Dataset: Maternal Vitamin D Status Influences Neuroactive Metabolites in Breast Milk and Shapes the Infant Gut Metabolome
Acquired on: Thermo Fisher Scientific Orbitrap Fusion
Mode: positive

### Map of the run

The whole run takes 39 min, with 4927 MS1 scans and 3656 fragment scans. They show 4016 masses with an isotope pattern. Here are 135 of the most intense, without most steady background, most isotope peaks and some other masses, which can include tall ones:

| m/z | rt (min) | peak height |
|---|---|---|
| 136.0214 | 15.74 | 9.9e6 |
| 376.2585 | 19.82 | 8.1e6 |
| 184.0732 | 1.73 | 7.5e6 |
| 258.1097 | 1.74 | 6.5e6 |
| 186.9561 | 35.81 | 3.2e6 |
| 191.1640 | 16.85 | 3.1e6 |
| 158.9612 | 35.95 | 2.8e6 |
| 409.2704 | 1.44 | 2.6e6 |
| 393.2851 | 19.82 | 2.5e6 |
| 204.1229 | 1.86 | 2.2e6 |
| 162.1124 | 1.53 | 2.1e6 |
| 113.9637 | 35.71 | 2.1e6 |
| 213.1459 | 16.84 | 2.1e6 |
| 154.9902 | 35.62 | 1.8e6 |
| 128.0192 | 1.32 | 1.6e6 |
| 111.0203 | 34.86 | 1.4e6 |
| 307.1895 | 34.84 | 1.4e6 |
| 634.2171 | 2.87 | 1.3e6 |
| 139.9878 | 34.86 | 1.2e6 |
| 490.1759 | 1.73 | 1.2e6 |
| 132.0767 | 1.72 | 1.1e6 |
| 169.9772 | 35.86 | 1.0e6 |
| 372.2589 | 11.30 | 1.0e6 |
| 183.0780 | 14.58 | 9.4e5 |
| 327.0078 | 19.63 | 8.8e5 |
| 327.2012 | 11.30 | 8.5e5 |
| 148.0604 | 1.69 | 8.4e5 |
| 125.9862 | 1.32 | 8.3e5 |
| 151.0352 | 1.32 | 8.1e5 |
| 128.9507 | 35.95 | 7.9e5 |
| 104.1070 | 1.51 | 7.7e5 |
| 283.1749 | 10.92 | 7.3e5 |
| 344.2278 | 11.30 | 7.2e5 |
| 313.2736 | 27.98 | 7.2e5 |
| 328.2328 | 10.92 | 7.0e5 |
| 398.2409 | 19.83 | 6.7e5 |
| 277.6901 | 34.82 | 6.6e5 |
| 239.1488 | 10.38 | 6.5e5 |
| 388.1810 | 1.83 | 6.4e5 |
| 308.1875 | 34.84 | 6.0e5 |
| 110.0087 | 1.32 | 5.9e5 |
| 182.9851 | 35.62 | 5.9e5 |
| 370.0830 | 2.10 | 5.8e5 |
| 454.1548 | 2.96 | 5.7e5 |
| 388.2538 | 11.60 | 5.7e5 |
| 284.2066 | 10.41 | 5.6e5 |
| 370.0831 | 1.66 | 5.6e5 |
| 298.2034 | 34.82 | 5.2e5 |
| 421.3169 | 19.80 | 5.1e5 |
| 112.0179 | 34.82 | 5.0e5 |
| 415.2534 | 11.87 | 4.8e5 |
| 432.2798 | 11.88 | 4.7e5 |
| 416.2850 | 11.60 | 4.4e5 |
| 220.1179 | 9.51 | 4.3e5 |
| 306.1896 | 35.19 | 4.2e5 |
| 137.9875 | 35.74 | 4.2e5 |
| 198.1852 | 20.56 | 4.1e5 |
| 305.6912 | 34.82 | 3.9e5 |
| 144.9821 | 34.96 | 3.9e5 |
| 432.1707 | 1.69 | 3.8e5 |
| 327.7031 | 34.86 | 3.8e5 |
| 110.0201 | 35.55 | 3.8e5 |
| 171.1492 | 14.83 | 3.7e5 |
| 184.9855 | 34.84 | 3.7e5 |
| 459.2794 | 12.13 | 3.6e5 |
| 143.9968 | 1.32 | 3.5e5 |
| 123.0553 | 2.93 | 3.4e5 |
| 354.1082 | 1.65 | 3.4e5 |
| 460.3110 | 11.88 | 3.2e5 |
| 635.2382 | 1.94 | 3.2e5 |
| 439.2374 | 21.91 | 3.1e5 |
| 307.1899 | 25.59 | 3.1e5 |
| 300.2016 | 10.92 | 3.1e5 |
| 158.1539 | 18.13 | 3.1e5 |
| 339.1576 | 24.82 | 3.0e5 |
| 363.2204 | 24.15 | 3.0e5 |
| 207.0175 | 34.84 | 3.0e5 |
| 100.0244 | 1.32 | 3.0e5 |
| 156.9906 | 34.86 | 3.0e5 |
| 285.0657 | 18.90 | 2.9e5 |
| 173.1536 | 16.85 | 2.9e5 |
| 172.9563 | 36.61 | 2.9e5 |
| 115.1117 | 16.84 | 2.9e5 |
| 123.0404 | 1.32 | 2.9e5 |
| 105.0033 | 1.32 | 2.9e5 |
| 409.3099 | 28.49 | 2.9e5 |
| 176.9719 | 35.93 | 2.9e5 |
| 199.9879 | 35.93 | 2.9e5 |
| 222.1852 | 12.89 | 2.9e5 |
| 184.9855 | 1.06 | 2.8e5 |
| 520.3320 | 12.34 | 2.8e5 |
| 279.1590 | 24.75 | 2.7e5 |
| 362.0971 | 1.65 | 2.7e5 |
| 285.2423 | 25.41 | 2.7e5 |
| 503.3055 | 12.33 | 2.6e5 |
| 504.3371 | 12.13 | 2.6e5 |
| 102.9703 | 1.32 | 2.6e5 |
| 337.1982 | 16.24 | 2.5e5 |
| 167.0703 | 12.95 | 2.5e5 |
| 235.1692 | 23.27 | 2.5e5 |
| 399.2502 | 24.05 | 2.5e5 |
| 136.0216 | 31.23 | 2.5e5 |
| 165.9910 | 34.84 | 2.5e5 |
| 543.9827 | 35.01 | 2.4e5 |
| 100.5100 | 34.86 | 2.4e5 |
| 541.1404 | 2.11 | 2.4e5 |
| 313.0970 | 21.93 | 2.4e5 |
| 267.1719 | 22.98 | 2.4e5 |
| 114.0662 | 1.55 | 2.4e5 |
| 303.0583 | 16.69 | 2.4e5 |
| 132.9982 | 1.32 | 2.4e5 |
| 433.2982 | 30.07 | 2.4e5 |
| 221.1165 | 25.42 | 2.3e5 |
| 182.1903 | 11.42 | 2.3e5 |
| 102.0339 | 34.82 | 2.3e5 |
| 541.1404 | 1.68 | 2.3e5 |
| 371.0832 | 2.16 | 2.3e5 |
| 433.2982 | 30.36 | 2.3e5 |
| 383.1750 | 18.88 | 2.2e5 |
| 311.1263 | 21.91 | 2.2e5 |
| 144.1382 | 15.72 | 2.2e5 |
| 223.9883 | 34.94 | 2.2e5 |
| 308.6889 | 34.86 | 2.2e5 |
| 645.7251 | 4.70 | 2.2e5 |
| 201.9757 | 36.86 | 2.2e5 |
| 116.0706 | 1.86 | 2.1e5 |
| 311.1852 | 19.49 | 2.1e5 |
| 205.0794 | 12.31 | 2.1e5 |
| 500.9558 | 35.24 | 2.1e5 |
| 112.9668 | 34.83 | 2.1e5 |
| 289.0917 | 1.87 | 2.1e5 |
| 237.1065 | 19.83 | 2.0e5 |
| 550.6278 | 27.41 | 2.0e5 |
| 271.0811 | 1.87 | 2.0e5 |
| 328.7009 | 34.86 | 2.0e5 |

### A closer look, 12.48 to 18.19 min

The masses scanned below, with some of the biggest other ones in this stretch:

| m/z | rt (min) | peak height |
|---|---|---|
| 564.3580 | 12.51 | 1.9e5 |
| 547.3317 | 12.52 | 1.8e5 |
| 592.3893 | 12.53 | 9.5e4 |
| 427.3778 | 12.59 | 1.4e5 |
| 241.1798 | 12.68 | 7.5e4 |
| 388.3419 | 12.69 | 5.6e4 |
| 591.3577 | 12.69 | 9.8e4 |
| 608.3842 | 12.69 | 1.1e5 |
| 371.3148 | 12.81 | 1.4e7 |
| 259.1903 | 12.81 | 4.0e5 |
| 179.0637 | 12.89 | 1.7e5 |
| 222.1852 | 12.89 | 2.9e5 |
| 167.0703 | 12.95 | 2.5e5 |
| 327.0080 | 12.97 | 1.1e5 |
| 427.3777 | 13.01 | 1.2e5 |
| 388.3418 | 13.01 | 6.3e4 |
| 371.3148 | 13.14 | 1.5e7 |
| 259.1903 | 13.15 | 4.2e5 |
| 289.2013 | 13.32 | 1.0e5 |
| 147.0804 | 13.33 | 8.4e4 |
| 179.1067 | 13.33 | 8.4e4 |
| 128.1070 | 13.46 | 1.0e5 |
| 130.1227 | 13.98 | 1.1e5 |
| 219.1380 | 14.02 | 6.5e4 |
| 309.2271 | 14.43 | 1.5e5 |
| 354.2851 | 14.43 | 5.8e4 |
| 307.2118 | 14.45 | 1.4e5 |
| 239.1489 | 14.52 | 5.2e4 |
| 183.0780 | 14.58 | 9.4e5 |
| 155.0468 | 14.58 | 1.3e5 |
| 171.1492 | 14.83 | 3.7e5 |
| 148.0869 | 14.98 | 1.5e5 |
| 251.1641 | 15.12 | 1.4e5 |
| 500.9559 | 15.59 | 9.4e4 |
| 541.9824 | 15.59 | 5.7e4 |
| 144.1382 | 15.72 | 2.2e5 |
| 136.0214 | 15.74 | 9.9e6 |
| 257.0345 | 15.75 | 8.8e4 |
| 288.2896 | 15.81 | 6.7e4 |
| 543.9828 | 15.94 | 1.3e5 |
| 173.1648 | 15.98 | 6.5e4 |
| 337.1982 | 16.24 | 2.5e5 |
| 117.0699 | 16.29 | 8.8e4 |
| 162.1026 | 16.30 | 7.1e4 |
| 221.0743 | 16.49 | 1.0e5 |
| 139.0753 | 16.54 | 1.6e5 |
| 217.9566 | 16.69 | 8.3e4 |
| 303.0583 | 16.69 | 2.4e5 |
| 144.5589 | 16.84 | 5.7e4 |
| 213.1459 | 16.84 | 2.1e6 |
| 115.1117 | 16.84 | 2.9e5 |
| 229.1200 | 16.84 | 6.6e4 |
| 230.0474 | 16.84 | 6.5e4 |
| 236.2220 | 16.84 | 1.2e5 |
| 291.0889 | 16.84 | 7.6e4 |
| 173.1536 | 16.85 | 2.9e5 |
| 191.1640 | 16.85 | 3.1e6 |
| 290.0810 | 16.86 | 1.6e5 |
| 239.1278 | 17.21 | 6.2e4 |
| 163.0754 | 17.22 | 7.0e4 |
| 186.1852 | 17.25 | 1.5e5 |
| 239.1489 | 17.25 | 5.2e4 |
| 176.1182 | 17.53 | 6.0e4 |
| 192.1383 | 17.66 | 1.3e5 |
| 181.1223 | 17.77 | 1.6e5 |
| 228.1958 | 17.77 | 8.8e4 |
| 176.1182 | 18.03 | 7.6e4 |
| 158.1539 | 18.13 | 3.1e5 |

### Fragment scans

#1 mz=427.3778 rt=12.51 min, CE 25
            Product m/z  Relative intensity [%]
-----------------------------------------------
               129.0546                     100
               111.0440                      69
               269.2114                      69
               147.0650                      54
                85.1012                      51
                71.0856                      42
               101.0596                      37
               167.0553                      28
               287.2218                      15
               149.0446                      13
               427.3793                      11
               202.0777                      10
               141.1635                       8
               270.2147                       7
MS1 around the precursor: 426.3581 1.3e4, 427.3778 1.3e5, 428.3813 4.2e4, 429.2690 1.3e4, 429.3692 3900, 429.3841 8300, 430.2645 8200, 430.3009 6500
C26H51O4+; most likely C26H50O4 as [M+H]+. No structure assigned.
Assigned peaks:
  427.3793 C26H51O4+ precursor
  287.2218 C16H31O4+ (loss of C10H20)
  269.2114 C16H29O3+ (loss of C10H22O)
  147.0650 C6H11O4+
  141.1635 C10H21+
  129.0546 C6H9O3+
  111.0440 C6H7O2+
  101.0596 C5H9O2+
  85.1012 C6H13+
  71.0856 C5H11+
Candidates for C26H50O4 [M+H]+, with the chance of each:
  bis(8-methylnonyl) hexanedioate, CC(C)CCCCCCCOC(=O)CCCCC(=O)OCCCCCCCC(C)C 21%
  didecyl hexanedioate, CCCCCCCCCCOC(=O)CCCCC(=O)OCCCCCCCCCC 5%
  CC(C)CCCC(C)CCOC(=O)CCCCC(=O)OCCC(C)CCCC(C)C (in silico) 4%
  bis(5-methyl-2-propan-2-ylhexyl) hexanedioate, CC(C)CCC(COC(=O)CCCCC(=O)OCC(CCC(C)C)C(C)C)C(C)C 4%
  bis(2-ethyloctyl) hexanedioate, CCCCCCC(CC)COC(=O)CCCCC(=O)OCC(CC)CCCCCC 4%
  none of these 62%

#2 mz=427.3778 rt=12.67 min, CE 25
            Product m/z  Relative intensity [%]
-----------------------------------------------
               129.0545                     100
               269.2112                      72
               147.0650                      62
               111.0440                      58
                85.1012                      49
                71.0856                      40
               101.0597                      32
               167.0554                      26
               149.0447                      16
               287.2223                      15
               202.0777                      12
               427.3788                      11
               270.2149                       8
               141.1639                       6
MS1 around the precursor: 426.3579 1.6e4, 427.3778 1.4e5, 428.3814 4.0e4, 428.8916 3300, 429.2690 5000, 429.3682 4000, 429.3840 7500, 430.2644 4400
C26H51O4+; most likely C26H50O4 as [M+H]+. No structure assigned.
Assigned peaks:
  427.3788 C26H51O4+ precursor
  287.2223 C16H31O4+ (loss of C10H20)
  269.2112 C16H29O3+ (loss of C10H22O)
  147.0650 C6H11O4+
  141.1639 C10H21+
  129.0545 C6H9O3+
  111.0440 C6H7O2+
  101.0597 C5H9O2+
  85.1012 C6H13+
  71.0856 C5H11+
Candidates for C26H50O4 [M+H]+, with the chance of each:
  bis(8-methylnonyl) hexanedioate, CC(C)CCCCCCCOC(=O)CCCCC(=O)OCCCCCCCC(C)C 21%
  didecyl hexanedioate, CCCCCCCCCCOC(=O)CCCCC(=O)OCCCCCCCCCC 5%
  CC(C)CCCC(C)CCOC(=O)CCCCC(=O)OCCC(C)CCCC(C)C (in silico) 4%
  bis(5-methyl-2-propan-2-ylhexyl) hexanedioate, CC(C)CCC(COC(=O)CCCCC(=O)OCC(CCC(C)C)C(C)C)C(C)C 4%
  bis(2-ethyloctyl) hexanedioate, CCCCCCC(CC)COC(=O)CCCCC(=O)OCC(CC)CCCCCC 4%
  none of these 62%

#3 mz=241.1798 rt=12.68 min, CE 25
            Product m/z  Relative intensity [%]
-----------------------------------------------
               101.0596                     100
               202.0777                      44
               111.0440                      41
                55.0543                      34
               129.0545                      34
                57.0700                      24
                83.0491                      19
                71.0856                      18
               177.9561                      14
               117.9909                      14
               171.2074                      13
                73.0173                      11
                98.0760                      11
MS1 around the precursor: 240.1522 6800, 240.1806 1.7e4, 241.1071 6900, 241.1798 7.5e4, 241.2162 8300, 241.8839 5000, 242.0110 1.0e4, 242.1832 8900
The ion is C14H25O3+.
Assigned peaks:
  129.0545 C6H9O3+ (loss of C8H16)
  111.0440 C6H7O2+ (loss of C8H18O)
  101.0596 C5H9O2+ (loss of C9H16O)
  83.0491 C5H7O+ (loss of C9H18O2)
  71.0856 C5H11+ (loss of C9H14O3)
  57.0700 C4H9+ (loss of C10H16O3)
  55.0543 C4H7+ (loss of C10H18O3)

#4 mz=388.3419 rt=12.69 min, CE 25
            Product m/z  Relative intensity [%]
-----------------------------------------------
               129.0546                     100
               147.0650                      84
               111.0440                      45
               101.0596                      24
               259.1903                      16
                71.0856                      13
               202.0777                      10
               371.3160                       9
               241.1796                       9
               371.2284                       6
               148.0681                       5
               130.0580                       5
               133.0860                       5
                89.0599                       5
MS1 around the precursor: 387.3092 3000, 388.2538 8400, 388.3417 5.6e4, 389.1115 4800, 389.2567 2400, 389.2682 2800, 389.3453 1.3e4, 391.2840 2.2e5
Di(2-ethylhexyl) adipate, CCCCC(CC)COC(=O)CCCCC(=O)OCC(CC)CCCC or a close isomer (C22H42O4, [M+NH4]+).
Assigned peaks:
  371.3160 C22H43O4+ (loss of NH3)
  259.1903 C14H27O4+ (loss of C8H19N)
  147.0650 C6H11O4+
  129.0546 C6H9O3+
  111.0440 C6H7O2+
  101.0596 C5H9O2+
  71.0856 C5H11+
Candidates for C22H42O4 [M+NH4]+, with the chance of each:
  Di(2-ethylhexyl) adipate, CCCCC(CC)COC(=O)CCCCC(=O)OCC(CC)CCCC 45%
  none of these 55%

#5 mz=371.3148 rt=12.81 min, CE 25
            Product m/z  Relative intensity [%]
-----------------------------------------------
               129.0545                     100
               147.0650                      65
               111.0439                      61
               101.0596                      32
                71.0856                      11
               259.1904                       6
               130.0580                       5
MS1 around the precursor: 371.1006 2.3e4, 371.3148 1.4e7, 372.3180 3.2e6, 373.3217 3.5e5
Putatively Di(2-ethylhexyl) adipate (C22H42O4, [M+H]+): CCCCC(CC)COC(=O)CCCCC(=O)OCC(CC)CCCC.
Assigned peaks:
  259.1904 C14H27O4+ (*OC(=O)CCCCC(=O)OCC(CC)CCCC)
  147.0650 C6H11O4+
  129.0545 C6H9O3+
  111.0439 C6H7O2+
  101.0596 C5H9O2+
  71.0856 C5H11+

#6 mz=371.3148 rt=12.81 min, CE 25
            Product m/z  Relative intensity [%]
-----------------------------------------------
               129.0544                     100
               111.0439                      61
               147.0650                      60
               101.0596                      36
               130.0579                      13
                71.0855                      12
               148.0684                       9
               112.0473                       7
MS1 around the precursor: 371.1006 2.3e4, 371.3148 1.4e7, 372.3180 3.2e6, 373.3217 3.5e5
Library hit: Di(2-ethylhexyl) adipate; C22H42O4; [M+H]+; CCCCC(CC)COC(=O)CCCCC(=O)OCC(CC)CCCC.
Assigned peaks:
  147.0650 C6H11O4+
  129.0544 C6H9O3+
  111.0439 C6H7O2+
  101.0596 C5H9O2+
  71.0855 C5H11+

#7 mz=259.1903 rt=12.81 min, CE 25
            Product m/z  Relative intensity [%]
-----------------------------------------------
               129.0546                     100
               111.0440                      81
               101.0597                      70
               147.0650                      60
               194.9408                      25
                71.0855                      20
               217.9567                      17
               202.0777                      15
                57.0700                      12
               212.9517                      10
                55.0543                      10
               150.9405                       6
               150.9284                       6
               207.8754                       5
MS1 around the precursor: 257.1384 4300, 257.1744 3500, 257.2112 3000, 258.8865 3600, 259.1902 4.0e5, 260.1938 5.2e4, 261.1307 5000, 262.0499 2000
C14H27O4+; most likely C14H26O4 as [M+H]+. No structure assigned.
Assigned peaks:
  147.0650 C6H11O4+ (loss of C8H16)
  129.0546 C6H9O3+ (loss of C8H18O)
  111.0440 C6H7O2+
  101.0597 C5H9O2+ (loss of C9H18O2)
  71.0855 C5H11+ (loss of C9H16O4)
  57.0700 C4H9+
  55.0543 C4H7+
Candidates for C14H26O4 [M+H]+, with the chance of each:
  Mono(2-ethylhexyl) adipate, CCCCC(CC)COC(=O)CCCCC(=O)O 12%
  Diisobutyl adipate, CC(C)COC(=O)CCCCC(=O)OCC(C)C 6%
  dibutyladipate, CCCCOC(=O)CCCCC(=O)OCCCC 4%
  none of these 78%

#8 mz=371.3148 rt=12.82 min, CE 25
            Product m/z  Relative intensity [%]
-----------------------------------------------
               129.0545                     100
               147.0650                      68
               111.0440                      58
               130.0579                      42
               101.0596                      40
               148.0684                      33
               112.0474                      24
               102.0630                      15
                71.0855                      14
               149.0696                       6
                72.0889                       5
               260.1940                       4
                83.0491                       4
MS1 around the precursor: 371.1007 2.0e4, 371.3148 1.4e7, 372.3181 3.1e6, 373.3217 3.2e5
C22H42O4, [M+H]+: Di(2-ethylhexyl) adipate or an isomer (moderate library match). CCCCC(CC)COC(=O)CCCCC(=O)OCC(CC)CCCC.
Assigned peaks:
  147.0650 C6H11O4+
  129.0545 C6H9O3+
  111.0440 C6H7O2+
  101.0596 C5H9O2+
  83.0491 C5H7O+
  71.0855 C5H11+

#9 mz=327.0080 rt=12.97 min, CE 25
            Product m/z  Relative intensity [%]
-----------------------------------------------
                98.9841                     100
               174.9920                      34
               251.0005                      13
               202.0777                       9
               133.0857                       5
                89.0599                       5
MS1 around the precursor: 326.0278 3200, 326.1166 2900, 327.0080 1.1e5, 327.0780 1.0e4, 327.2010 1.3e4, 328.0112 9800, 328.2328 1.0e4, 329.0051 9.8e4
The ion is C9H19Cl3O4P+.
Candidates for C9H18Cl3O4P [M+H]+, with the chance of each:
  Tris(1-chloro-2-propyl)phosphate, CC(CCl)OP(=O)(OC(C)CCl)OC(C)CCl 28%
  bis(1-chloropropan-2-yl) 2-chloropropyl phosphate, CC(Cl)COP(=O)(OC(C)CCl)OC(C)CCl 5%
  Tris(2-chloropropyl) phosphate, CC(Cl)COP(=O)(OCC(C)Cl)OCC(C)Cl 4%
  none of these 63%

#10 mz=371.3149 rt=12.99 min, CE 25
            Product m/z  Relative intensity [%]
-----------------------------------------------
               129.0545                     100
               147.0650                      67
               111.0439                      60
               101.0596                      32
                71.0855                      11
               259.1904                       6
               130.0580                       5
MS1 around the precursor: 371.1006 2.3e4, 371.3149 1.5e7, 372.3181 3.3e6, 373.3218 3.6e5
Di(2-ethylhexyl) adipate, C22H42O4, [M+H]+, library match (level 2). SMILES CCCCC(CC)COC(=O)CCCCC(=O)OCC(CC)CCCC.
Assigned peaks:
  259.1904 C14H27O4+ (*OC(=O)CCCCC(=O)OCC(CC)CCCC)
  147.0650 C6H11O4+
  129.0545 C6H9O3+
  111.0439 C6H7O2+
  101.0596 C5H9O2+
  71.0855 C5H11+

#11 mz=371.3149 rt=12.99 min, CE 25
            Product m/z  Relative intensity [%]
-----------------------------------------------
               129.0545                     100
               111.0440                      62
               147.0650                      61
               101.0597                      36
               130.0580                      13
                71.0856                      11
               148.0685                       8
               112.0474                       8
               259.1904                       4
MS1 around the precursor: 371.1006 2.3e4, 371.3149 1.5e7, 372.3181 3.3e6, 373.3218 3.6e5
C22H42O4, seen as [M+H]+. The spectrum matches Di(2-ethylhexyl) adipate, CCCCC(CC)COC(=O)CCCCC(=O)OCC(CC)CCCC (MSI level 2).
Assigned peaks:
  259.1904 C14H27O4+ (*OC(=O)CCCCC(=O)OCC(CC)CCCC)
  147.0650 C6H11O4+
  129.0545 C6H9O3+
  111.0440 C6H7O2+
  101.0597 C5H9O2+
  71.0856 C5H11+

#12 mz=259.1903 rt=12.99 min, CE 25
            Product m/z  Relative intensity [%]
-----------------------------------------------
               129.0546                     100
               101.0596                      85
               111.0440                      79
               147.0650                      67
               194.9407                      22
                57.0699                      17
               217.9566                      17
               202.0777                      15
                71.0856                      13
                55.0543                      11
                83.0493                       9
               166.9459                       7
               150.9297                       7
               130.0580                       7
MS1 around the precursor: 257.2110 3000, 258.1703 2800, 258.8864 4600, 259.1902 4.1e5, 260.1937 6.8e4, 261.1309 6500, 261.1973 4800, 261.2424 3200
The ion is C14H27O4+. Class: Fatty Acyls.
Assigned peaks:
  147.0650 C6H11O4+ (loss of C8H16)
  129.0546 C6H9O3+ (loss of C8H18O)
  111.0440 C6H7O2+
  101.0596 C5H9O2+ (loss of C9H18O2)
  83.0493 C5H7O+ (loss of C9H20O3)
  71.0856 C5H11+ (loss of C9H16O4)
  57.0699 C4H9+
  55.0543 C4H7+

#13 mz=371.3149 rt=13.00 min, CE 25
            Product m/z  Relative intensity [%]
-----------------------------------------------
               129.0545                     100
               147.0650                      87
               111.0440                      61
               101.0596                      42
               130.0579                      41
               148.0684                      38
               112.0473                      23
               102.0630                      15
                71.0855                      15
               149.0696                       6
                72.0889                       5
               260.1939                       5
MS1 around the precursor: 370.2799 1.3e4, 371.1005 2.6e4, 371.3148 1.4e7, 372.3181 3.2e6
Level 3: C22H42O4 | [M+H]+ | Di(2-ethylhexyl) adipate or isomer | CCCCC(CC)COC(=O)CCCCC(=O)OCC(CC)CCCC.
Assigned peaks:
  147.0650 C6H11O4+
  129.0545 C6H9O3+
  111.0440 C6H7O2+
  101.0596 C5H9O2+
  71.0855 C5H11+

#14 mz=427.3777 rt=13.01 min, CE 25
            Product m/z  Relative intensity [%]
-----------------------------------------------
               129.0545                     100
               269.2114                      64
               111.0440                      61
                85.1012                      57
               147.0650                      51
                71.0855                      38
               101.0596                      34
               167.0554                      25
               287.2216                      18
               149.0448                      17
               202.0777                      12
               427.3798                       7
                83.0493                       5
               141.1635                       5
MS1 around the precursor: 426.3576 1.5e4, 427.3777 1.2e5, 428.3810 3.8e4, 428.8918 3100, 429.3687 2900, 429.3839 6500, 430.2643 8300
C26H51O4+; most likely C26H50O4 as [M+H]+. No structure assigned.
Assigned peaks:
  427.3798 C26H51O4+ precursor
  287.2216 C16H31O4+ (loss of C10H20)
  269.2114 C16H29O3+ (loss of C10H22O)
  147.0650 C6H11O4+
  141.1635 C10H21+
  129.0545 C6H9O3+
  111.0440 C6H7O2+
  101.0596 C5H9O2+
  85.1012 C6H13+
  83.0493 C5H7O+
  71.0855 C5H11+
Candidates for C26H50O4 [M+H]+, with the chance of each:
  bis(8-methylnonyl) hexanedioate, CC(C)CCCCCCCOC(=O)CCCCC(=O)OCCCCCCCC(C)C 21%
  didecyl hexanedioate, CCCCCCCCCCOC(=O)CCCCC(=O)OCCCCCCCCCC 5%
  CC(C)CCCC(C)CCOC(=O)CCCCC(=O)OCCC(C)CCCC(C)C (in silico) 4%
  bis(5-methyl-2-propan-2-ylhexyl) hexanedioate, CC(C)CCC(COC(=O)CCCCC(=O)OCC(CCC(C)C)C(C)C)C(C)C 4%
  bis(2-ethyloctyl) hexanedioate, CCCCCCC(CC)COC(=O)CCCCC(=O)OCC(CC)CCCCCC 4%
  none of these 62%

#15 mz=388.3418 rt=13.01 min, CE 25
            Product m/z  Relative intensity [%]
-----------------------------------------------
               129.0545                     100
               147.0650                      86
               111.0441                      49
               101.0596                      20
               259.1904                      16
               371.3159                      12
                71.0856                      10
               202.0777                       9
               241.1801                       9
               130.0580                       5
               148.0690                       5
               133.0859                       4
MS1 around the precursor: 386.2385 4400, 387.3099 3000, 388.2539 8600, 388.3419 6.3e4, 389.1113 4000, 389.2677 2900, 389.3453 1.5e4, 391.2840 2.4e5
Di(2-ethylhexyl) adipate, CCCCC(CC)COC(=O)CCCCC(=O)OCC(CC)CCCC or a close isomer (C22H42O4, [M+NH4]+).
Assigned peaks:
  371.3159 C22H43O4+ (loss of NH3)
  259.1904 C14H27O4+ (loss of C8H19N)
  147.0650 C6H11O4+
  129.0545 C6H9O3+
  111.0441 C6H7O2+
  101.0596 C5H9O2+
  71.0856 C5H11+
Candidates for C22H42O4 [M+NH4]+, with the chance of each:
  Di(2-ethylhexyl) adipate, CCCCC(CC)COC(=O)CCCCC(=O)OCC(CC)CCCC 45%
  none of these 55%

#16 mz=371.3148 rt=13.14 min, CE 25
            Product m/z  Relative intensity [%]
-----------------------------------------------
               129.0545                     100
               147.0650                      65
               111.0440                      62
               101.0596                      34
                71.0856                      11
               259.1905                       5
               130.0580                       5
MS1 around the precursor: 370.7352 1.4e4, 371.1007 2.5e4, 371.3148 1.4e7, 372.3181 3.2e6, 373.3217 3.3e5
[M+H]+ of Di(2-ethylhexyl) adipate (C22H42O4); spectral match. CCCCC(CC)COC(=O)CCCCC(=O)OCC(CC)CCCC.
Assigned peaks:
  259.1905 C14H27O4+ (*OC(=O)CCCCC(=O)OCC(CC)CCCC)
  147.0650 C6H11O4+
  129.0545 C6H9O3+
  111.0440 C6H7O2+
  101.0596 C5H9O2+
  71.0856 C5H11+

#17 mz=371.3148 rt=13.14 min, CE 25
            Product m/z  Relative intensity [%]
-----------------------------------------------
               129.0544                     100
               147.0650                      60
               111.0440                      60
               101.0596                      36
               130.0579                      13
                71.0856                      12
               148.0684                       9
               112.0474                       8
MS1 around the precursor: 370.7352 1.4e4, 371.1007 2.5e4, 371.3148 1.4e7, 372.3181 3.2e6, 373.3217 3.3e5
Neutral formula C22H42O4 ([M+H]+); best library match Di(2-ethylhexyl) adipate, SMILES CCCCC(CC)COC(=O)CCCCC(=O)OCC(CC)CCCC.
Assigned peaks:
  147.0650 C6H11O4+
  129.0544 C6H9O3+
  111.0440 C6H7O2+
  101.0596 C5H9O2+
  71.0856 C5H11+

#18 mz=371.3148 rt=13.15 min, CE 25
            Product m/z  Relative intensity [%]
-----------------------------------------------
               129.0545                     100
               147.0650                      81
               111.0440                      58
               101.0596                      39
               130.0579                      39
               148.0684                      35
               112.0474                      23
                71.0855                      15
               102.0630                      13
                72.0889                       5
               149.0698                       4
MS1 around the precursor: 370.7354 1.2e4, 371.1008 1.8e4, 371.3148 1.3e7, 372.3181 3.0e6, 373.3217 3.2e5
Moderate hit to Di(2-ethylhexyl) adipate, C(CCC(=O)OCC(CC)CCCC)CC(=O)OCC(CC)CCCC; C22H42O4 as [M+H]+. The formula is firmer than the structure.
Assigned peaks:
  147.0650 C6H11O4+
  129.0545 C6H9O3+
  111.0440 C6H7O2+
  101.0596 C5H9O2+
  71.0855 C5H11+

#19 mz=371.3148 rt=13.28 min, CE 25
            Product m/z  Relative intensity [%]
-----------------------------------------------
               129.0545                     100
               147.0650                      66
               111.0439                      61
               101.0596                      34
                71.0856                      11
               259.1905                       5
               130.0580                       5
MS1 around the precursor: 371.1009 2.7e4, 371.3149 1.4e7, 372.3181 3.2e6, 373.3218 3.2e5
Level 2: Di(2-ethylhexyl) adipate | C22H42O4 | [M+H]+ | CCCCC(CC)COC(=O)CCCCC(=O)OCC(CC)CCCC.
Assigned peaks:
  259.1905 C14H27O4+ (*OC(=O)CCCCC(=O)OCC(CC)CCCC)
  147.0650 C6H11O4+
  129.0545 C6H9O3+
  111.0439 C6H7O2+
  101.0596 C5H9O2+
  71.0856 C5H11+

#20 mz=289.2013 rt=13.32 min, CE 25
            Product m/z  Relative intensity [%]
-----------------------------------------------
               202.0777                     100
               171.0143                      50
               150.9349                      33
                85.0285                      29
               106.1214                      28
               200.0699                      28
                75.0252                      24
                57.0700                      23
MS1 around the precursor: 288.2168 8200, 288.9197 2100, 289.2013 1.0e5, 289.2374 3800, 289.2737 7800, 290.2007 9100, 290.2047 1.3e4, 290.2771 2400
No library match. Formula: undetermined. Low-mass fragments fit 85.0285 C4H5O2+, 57.0700 C4H9+.

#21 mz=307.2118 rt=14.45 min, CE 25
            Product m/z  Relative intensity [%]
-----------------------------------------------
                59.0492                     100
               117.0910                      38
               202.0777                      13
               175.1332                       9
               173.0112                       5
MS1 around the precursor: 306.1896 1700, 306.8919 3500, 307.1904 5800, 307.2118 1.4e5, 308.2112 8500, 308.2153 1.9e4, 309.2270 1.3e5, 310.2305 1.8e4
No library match. Ranked ion formulas (unconfirmed): C15H31O6+ 0.52. If right, neutral C15H30O6, [M+H]+. Assuming C15H31O6+: fragments: 175.1332 C9H19O3+, 117.0910 C6H13O2+, 59.0492 C3H7O+.

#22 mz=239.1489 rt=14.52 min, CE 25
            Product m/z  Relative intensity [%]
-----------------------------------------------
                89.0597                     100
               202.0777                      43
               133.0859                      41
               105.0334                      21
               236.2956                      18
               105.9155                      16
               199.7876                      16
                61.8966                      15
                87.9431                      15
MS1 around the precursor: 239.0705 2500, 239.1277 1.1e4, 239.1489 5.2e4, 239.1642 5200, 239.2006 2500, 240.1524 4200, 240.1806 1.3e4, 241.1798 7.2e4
Tentatively pentaethylene glycol, OCCOCCOCCOCCOCCO (C10H22O6, [M+H]+).
Assigned peaks:
  133.0859 C6H13O3+ (loss of C4H10O3)
  105.0334 C7H5O+
  89.0597 C4H9O2+ (loss of C6H14O4)
Candidates for C10H22O6 [M+H]+, with the chance of each:
  pentaethylene glycol, OCCOCCOCCOCCOCCO 51%
  none of these 49%

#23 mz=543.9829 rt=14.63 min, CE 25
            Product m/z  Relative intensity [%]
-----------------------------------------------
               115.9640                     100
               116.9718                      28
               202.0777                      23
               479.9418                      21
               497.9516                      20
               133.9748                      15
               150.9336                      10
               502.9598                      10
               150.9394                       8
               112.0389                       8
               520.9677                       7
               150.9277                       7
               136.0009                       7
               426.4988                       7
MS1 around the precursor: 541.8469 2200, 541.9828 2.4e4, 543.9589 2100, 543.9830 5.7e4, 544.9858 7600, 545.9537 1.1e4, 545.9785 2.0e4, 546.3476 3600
Likely inorganic or metal-containing ion.

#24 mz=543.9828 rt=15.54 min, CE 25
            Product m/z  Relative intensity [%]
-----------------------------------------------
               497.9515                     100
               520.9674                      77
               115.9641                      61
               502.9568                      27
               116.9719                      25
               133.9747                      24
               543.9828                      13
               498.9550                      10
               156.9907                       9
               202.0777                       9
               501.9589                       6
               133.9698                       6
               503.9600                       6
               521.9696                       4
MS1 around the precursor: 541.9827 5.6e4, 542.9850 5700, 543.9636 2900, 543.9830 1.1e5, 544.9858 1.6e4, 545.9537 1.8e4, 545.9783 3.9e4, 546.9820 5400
Likely inorganic or metal-containing ion.

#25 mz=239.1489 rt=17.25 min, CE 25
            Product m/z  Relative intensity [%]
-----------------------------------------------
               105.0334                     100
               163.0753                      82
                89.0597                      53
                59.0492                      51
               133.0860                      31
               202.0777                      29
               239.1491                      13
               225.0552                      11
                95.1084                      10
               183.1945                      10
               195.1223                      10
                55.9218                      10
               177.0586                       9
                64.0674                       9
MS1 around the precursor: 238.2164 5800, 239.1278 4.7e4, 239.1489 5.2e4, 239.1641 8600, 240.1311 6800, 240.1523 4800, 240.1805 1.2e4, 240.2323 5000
Tentatively pentaethylene glycol, OCCOCCOCCOCCOCCO (C10H22O6, [M+H]+). The spectrum may be mixed.
Assigned peaks:
  239.1491 C10H23O6+ precursor
  195.1223 C8H19O5+ (loss of C2H4O)
  133.0860 C6H13O3+ (loss of C4H10O3)
  105.0334 C7H5O+
  89.0597 C4H9O2+ (loss of C6H14O4)
  59.0492 C3H7O+ (loss of C7H16O5)
Candidates for C10H22O6 [M+H]+, with the chance of each:
  pentaethylene glycol, OCCOCCOCCOCCOCCO 51%
  none of these 49%

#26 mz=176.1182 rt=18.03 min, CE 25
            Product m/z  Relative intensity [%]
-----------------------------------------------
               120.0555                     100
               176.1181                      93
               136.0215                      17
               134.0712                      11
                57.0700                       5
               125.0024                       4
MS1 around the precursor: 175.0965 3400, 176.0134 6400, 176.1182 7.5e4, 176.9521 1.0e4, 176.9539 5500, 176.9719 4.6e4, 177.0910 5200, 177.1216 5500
Tentative composition C10H14N3+. The call may need more than this one scan.
Assigned peaks:
  176.1181 C10H14N3+ precursor
  134.0712 C7H8N3+ (loss of C3H6)
  120.0555 C6H6N3+ (loss of C4H8)
  57.0700 C4H9+ (loss of C6H5N3)

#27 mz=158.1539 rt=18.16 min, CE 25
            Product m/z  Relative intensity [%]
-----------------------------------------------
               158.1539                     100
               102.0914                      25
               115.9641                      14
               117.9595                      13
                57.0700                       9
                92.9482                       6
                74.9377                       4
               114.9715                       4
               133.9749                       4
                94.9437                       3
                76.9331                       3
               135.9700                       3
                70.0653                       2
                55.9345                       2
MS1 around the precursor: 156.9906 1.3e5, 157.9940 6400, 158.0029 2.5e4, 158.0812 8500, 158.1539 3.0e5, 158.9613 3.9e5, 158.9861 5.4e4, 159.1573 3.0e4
The ion is C9H20NO+. A better scan would help confirm this.

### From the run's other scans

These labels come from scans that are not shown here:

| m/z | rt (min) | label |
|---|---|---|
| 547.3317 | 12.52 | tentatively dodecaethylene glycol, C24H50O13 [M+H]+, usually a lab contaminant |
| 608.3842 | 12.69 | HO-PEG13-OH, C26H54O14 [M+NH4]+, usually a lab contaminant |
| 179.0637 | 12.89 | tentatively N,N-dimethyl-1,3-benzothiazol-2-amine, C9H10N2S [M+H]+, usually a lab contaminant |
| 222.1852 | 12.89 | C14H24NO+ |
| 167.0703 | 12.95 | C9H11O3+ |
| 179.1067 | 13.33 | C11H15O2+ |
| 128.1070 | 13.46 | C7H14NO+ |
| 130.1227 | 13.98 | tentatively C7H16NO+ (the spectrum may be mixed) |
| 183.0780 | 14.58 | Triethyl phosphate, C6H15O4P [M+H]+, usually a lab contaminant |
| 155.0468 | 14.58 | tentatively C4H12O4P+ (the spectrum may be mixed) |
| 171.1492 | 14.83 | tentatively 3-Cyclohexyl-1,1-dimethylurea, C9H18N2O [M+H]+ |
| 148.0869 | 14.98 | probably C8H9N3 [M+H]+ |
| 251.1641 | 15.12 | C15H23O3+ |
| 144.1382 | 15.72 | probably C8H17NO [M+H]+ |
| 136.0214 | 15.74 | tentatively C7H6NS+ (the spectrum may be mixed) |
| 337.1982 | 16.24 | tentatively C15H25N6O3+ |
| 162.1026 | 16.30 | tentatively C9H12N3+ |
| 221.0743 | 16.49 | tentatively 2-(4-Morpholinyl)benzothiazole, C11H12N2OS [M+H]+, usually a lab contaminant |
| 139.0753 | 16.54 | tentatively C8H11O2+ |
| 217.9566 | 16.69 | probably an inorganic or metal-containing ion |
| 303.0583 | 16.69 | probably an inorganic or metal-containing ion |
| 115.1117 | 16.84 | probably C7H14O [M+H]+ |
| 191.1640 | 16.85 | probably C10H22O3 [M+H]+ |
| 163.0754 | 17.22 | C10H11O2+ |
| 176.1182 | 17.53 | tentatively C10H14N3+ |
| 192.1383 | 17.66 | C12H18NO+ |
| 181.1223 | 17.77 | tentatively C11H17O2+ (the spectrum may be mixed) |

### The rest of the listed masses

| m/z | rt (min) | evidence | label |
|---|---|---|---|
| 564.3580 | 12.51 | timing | probably [M+NH4]+ of the molecule that gives 547.3317 (tentatively dodecaethylene glycol), usually a lab contaminant |
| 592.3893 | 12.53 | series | likely an ethoxylated polymer, one of a series 44.026 Da apart in neutral mass |
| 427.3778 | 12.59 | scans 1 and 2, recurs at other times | probably C26H50O4 [M+H]+ (perhaps background, or a peak's tail) |
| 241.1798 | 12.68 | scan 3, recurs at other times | C14H25O3+ (perhaps background, or a peak's tail) |
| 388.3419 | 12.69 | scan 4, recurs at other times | Di(2-ethylhexyl) adipate or an isomer, C22H42O4 [M+NH4]+, usually a lab contaminant (perhaps background, or a peak's tail) |
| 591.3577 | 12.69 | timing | probably [M+H]+ of the molecule that gives 608.3842 (HO-PEG13-OH), usually a lab contaminant |
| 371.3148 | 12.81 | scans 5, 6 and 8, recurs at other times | putatively Di(2-ethylhexyl) adipate, C22H42O4 [M+H]+, usually a lab contaminant (perhaps background, or a peak's tail) |
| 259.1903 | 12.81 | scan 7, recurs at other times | probably C14H26O4 [M+H]+ (perhaps background, or a peak's tail) |
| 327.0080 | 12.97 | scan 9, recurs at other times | C9H19Cl3O4P+ (perhaps background, or a peak's tail) |
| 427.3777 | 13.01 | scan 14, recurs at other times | probably C26H50O4 [M+H]+ (perhaps background, or a peak's tail) |
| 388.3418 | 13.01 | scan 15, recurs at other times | Di(2-ethylhexyl) adipate or an isomer, C22H42O4 [M+NH4]+, usually a lab contaminant (perhaps background, or a peak's tail) |
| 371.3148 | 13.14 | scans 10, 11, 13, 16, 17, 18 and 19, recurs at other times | putatively Di(2-ethylhexyl) adipate, C22H42O4 [M+H]+, usually a lab contaminant (perhaps background, or a peak's tail) |
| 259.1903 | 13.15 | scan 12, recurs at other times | C14H27O4+ (perhaps background, or a peak's tail) |
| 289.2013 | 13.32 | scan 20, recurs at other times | unknown (perhaps background, or a peak's tail) |
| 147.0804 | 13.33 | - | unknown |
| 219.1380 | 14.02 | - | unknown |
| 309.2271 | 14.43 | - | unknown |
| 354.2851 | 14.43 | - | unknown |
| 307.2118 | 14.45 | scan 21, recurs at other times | unknown (perhaps background, or a peak's tail) |
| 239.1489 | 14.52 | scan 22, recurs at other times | tentatively pentaethylene glycol, C10H22O6 [M+H]+, usually a lab contaminant (perhaps background, or a peak's tail) |
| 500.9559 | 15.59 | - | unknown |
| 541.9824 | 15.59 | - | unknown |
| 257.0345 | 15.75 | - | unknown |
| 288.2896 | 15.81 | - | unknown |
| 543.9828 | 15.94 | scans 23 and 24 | probably an inorganic or metal-containing ion |
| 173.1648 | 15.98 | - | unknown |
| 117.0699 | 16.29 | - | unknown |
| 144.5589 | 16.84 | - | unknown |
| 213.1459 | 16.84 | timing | probably [M+Na]+ of the molecule that gives 191.1640 (C10H22O3) |
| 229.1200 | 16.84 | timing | probably [M+K]+ of the molecule that gives 191.1640 (C10H22O3) |
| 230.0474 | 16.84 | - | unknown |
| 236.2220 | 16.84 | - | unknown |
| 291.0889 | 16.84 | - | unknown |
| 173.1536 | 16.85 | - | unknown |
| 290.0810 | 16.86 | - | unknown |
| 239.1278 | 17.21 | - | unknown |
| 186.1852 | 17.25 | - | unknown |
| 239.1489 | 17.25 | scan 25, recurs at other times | tentatively pentaethylene glycol, C10H22O6 [M+H]+ (the spectrum may be mixed), usually a lab contaminant (perhaps background, or a peak's tail) |
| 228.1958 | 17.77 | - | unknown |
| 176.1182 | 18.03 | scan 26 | tentatively C10H14N3+ |
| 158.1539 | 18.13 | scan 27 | probably C9H20NO+ |

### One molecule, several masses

- At 12.52 min, 2 masses probably come from one molecule, tentatively dodecaethylene glycol (C24H50O13), usually a lab contaminant: 547.3317 [M+H]+ and 564.3580 [M+NH4]+.
- At 12.69 min, 2 masses probably come from one molecule, HO-PEG13-OH (C26H54O14), usually a lab contaminant: 608.3842 [M+NH4]+ and 591.3577 [M+H]+.
- At 16.85 min, 3 masses probably come from one molecule, C10H22O3: 191.1640 [M+H]+, 213.1459 [M+Na]+ and 229.1200 [M+K]+.